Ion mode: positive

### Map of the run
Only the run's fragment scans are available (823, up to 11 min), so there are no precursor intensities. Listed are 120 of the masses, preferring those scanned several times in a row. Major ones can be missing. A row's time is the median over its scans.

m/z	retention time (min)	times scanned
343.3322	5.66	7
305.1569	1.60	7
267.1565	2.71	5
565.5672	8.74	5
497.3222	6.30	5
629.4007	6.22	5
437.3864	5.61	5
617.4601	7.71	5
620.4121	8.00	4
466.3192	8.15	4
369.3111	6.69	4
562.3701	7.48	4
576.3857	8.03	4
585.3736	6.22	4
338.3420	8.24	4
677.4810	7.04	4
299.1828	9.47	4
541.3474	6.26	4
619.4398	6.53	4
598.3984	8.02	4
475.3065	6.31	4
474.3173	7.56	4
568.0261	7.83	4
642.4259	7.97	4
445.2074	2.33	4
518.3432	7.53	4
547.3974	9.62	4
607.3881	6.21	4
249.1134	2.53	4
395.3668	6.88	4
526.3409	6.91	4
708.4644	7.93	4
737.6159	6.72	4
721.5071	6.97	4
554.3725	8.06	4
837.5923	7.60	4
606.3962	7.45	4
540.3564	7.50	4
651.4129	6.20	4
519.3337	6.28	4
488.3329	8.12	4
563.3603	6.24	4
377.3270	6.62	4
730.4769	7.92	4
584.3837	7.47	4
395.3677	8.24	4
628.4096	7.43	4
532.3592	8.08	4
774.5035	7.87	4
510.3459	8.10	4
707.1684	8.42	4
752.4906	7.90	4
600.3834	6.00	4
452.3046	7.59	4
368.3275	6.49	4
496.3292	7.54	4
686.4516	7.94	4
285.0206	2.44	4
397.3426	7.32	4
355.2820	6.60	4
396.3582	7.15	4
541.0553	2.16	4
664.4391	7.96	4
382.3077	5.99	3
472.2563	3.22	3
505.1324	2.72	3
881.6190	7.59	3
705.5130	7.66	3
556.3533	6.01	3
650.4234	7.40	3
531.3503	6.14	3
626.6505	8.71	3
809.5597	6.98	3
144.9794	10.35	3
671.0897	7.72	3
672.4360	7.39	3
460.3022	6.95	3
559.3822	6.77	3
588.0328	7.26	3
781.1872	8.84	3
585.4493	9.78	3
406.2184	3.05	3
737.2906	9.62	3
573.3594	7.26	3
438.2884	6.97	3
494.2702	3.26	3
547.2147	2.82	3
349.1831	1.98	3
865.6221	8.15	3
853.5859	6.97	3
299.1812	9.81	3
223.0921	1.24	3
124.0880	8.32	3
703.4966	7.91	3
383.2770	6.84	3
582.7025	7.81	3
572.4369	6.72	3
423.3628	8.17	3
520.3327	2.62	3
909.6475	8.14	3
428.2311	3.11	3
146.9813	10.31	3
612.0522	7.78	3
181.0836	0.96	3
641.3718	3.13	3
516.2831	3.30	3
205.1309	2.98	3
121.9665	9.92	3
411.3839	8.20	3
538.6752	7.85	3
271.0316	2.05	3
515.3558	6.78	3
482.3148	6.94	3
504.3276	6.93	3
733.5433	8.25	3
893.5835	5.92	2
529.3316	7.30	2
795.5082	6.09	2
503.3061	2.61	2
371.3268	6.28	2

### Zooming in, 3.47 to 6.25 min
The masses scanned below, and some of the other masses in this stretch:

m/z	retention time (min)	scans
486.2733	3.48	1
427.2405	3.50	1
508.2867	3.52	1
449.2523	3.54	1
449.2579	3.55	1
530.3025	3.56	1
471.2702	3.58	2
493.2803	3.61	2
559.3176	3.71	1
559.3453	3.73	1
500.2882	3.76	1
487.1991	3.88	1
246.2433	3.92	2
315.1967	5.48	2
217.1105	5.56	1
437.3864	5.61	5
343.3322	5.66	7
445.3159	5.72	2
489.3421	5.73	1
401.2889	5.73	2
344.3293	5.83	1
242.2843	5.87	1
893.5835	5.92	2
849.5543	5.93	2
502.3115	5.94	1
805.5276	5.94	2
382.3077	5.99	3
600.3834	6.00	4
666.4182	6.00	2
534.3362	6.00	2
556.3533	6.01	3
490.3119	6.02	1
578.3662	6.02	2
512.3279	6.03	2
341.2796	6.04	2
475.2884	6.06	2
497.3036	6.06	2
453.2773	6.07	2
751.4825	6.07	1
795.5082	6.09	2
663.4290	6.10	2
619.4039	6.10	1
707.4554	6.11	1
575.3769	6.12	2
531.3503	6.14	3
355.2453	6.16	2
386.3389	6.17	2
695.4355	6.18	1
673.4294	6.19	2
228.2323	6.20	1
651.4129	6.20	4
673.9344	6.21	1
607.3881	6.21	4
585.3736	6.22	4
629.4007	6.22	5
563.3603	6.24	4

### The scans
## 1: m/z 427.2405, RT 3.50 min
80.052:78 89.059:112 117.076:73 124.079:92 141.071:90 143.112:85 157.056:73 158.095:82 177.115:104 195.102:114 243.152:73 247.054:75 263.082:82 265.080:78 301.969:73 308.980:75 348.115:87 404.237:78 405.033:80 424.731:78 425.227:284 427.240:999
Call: By mass alone: 89.059 C4H9O2+.

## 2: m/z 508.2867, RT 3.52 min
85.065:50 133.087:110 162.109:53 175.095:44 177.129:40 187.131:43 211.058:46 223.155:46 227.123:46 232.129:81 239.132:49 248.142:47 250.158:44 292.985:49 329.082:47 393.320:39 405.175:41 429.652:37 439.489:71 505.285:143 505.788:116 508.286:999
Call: Ion formula probably C25H43NNaO8+. Another ion of the same compound would help confirm this.

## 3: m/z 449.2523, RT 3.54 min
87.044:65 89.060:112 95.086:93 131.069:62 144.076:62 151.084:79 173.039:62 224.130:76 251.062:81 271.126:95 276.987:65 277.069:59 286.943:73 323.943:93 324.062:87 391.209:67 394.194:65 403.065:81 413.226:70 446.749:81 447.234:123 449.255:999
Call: Ion formula probably C20H42NaO7S+. Another ion of the same compound would help confirm this.

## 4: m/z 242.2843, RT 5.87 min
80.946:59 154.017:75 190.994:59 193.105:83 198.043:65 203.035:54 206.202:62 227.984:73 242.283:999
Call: Ion formula C16H36N+; adduct and structure open.

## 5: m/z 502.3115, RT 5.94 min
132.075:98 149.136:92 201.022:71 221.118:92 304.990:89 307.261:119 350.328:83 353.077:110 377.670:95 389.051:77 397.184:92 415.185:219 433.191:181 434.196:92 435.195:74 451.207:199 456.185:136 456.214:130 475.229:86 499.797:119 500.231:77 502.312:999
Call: Ion formula probably C27H45NNaO6+. A better scan would help confirm this.

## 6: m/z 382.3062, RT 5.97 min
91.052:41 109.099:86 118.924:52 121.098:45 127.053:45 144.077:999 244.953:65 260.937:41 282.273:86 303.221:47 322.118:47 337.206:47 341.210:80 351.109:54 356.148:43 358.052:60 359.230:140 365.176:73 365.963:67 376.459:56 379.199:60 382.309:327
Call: Ion formula probably C21H40N3O3+.
Annotated peaks:
  121.098: C4H13N2O2+
  144.077: C5H10N3O2+
  382.309: precursor
Structure candidates for C21H39N3O3 [M+H]+, most likely first:
  N-(3-ethoxy-5-oxo-4H-pyrazol-1-yl)-2-hexyldecanamide, CCCCCCCCC(CCCCCC)C(=O)NN1N=C(OCC)CC1=O, p=0.12
  something else, p=0.88

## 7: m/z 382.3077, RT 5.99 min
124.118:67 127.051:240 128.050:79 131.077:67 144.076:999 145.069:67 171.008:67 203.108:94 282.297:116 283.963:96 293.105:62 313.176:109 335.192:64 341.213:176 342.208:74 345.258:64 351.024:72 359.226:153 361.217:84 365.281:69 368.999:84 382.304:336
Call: Ion formula probably C21H40N3O3+. A better scan would help confirm this.
Annotated peaks:
  127.051: C5H7N2O2+
  128.050: C9H6N+
  144.076: C5H10N3O2+
  365.281: C21H37N2O3+ (NH3 lost)
  382.304: precursor

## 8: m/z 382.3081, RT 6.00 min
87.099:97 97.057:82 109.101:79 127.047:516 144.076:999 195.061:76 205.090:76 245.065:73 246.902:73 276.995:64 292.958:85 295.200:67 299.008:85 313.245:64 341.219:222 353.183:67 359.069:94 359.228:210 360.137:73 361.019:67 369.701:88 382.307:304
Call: Ion formula probably C21H40N3O3+. A better scan would help confirm this.
Annotated peaks:
  109.101: C8H13+
  144.076: C5H10N3O2+
  295.200: C16H27N2O3+ (C5H13N lost)
  382.307: precursor

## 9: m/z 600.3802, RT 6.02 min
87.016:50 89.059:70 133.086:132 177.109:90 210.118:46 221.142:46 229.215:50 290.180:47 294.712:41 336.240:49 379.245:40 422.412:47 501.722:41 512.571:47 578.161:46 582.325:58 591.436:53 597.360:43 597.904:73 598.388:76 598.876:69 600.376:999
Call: By mass alone: 133.086 C6H13O3+, 89.059 C4H9O2+.

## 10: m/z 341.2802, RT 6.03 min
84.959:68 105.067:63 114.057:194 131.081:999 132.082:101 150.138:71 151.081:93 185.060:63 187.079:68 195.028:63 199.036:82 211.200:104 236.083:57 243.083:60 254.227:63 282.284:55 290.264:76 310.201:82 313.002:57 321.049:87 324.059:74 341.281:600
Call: Ion formula probably C19H37N2O3+.
Annotated peaks:
  131.081: C5H11N2O2+
  341.281: precursor

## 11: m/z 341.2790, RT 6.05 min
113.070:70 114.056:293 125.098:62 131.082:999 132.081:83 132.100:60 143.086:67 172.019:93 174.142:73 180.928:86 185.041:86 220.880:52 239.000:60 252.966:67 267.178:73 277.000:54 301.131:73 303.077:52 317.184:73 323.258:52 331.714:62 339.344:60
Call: Likely formula C19H36N2O3 ([M+H]+, ion C19H37N2O3+). A better scan would help confirm this.
Annotated peaks:
  113.070: C5H9N2O+
  114.056: C5H8NO2+
  131.082: C5H11N2O2+
  132.081: C9H10N+

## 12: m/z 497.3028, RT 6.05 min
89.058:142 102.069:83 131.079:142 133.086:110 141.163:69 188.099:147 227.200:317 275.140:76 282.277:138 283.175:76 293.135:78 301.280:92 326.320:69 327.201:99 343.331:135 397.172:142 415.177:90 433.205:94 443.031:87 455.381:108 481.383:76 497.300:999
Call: By mass alone: 141.163 C10H21+, 133.086 C6H13O3+.

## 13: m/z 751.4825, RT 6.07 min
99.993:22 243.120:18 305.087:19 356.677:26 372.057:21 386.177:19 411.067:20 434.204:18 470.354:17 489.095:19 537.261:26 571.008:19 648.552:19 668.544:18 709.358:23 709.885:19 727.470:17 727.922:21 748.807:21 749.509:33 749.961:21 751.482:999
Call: Ion formula probably C36H72NaO14+. A better scan would help confirm this.

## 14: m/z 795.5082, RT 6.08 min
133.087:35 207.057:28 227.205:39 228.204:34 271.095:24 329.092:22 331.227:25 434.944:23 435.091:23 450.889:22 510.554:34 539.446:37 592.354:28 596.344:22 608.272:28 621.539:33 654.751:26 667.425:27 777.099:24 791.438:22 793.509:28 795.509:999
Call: Ion formula C38H76NaO15+; adduct and structure open. Another ion of the same compound would help confirm this.

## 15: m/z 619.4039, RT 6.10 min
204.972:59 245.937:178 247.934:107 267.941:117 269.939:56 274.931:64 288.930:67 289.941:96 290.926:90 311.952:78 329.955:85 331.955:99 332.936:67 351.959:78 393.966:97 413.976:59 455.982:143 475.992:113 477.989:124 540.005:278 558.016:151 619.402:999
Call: Ion formula probably C30H60NaO11+. A better scan would help confirm this. Much of the strong signal is not assigned to this ion.

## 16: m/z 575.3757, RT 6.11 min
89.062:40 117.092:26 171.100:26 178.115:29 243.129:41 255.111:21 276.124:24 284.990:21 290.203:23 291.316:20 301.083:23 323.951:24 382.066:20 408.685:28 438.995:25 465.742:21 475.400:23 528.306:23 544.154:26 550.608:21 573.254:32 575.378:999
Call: Ion formula probably C28H56NaO10+. A better scan would help confirm this.

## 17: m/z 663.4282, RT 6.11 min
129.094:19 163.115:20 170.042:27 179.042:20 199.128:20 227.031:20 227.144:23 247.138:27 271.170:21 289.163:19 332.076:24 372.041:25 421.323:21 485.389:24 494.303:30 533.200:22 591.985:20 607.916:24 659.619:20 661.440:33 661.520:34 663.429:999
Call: Ion formula probably C32H64NaO12+. Another ion of the same compound would help confirm this.

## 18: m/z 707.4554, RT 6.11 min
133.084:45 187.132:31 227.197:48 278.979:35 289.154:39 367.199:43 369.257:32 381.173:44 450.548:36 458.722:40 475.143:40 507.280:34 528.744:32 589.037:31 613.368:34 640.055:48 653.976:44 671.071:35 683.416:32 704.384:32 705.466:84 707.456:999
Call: Ion formula probably C34H68NaO13+. A better scan would help confirm this.

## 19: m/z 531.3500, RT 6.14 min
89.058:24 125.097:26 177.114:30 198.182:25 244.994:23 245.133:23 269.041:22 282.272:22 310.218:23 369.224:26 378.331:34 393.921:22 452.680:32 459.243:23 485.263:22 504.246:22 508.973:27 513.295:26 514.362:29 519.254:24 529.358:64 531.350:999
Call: Ion formula probably C26H52NaO9+. Another ion of the same compound would help confirm this.

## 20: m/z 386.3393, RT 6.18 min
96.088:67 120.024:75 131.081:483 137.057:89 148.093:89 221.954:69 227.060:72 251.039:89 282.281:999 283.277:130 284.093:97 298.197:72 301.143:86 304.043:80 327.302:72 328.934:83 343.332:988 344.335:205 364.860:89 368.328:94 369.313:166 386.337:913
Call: Losses from the precursor: NH3 to 369.313, HNCO to 343.332. By mass alone: 131.081 C5H11N2O2+.

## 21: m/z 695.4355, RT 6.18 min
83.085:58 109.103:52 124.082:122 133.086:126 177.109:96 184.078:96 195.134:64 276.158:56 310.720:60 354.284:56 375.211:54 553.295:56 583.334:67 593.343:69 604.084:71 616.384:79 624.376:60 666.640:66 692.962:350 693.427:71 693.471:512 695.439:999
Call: By mass alone: 133.086 C6H13O3+, 83.085 C6H11+.

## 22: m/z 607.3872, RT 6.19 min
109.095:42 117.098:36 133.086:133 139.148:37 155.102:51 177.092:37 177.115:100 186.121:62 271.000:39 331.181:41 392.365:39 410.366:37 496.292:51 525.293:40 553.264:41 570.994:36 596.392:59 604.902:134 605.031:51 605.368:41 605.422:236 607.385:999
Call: By mass alone: 139.148 C10H19+, 133.086 C6H13O3+.

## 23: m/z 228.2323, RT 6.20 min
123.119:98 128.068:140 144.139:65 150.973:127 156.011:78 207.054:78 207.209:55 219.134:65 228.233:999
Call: Ion formula probably C14H30NO+.

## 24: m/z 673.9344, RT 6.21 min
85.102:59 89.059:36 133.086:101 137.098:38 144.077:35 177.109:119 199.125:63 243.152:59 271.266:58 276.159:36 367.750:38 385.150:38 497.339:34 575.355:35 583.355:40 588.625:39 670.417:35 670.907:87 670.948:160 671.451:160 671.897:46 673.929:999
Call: By mass alone: 133.086 C6H13O3+, 89.059 C4H9O2+.

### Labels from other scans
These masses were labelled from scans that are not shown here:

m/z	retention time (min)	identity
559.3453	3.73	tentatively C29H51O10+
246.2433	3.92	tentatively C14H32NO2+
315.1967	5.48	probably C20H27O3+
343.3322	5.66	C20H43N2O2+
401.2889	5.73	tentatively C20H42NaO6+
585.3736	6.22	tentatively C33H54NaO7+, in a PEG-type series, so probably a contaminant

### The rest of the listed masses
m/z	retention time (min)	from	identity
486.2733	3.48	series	likely an ethoxylated polymer, in a series with steps of C2H4O
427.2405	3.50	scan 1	unlabelled
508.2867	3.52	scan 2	tentatively C25H43NNaO8+, in a PEG-type series, so probably a contaminant
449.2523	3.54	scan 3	tentatively C20H42NaO7S+
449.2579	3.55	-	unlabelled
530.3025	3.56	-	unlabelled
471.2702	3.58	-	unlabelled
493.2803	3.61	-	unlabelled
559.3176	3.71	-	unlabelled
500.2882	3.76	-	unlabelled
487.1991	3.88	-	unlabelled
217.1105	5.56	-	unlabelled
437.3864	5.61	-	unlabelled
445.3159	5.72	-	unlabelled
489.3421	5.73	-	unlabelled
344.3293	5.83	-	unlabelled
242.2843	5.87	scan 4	probably C16H36N+
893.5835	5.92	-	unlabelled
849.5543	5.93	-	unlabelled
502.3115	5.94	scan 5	tentatively C27H45NNaO6+
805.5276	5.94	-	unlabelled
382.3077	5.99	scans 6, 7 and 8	tentatively C21H40N3O3+
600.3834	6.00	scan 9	unlabelled
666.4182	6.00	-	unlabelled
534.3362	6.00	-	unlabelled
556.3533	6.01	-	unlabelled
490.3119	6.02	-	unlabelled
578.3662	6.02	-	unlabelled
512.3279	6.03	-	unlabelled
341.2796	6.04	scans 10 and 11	probably C19H36N2O3 [M+H]+
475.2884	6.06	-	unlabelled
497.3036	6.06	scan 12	unlabelled
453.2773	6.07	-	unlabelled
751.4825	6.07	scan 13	tentatively C36H72NaO14+, in a PEG-type series, so probably a contaminant
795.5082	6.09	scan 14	probably C38H76NaO15+, in a PEG-type series, so probably a contaminant
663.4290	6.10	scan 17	tentatively C32H64NaO12+, in a PEG-type series, so probably a contaminant
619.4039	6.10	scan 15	tentatively C30H60NaO11+ (the spectrum may be mixed), in a PEG-type series, so probably a contaminant
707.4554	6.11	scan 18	tentatively C34H68NaO13+, in a PEG-type series, so probably a contaminant
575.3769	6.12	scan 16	tentatively C28H56NaO10+, in a PEG-type series, so probably a contaminant
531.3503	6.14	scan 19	tentatively C26H52NaO9+, in a PEG-type series, so probably a contaminant
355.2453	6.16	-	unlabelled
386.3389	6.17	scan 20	unlabelled
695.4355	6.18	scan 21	unlabelled
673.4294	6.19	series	likely an ethoxylated polymer, in a series with steps of C2H4O
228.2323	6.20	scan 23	tentatively C14H30NO+
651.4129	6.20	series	likely an ethoxylated polymer, in a series with steps of C2H4O
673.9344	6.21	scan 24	unlabelled
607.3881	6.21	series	likely an ethoxylated polymer, in a series with steps of C2H4O
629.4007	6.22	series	likely an ethoxylated polymer, in a series with steps of C2H4O
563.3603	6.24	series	likely an ethoxylated polymer, in a series with steps of C2H4O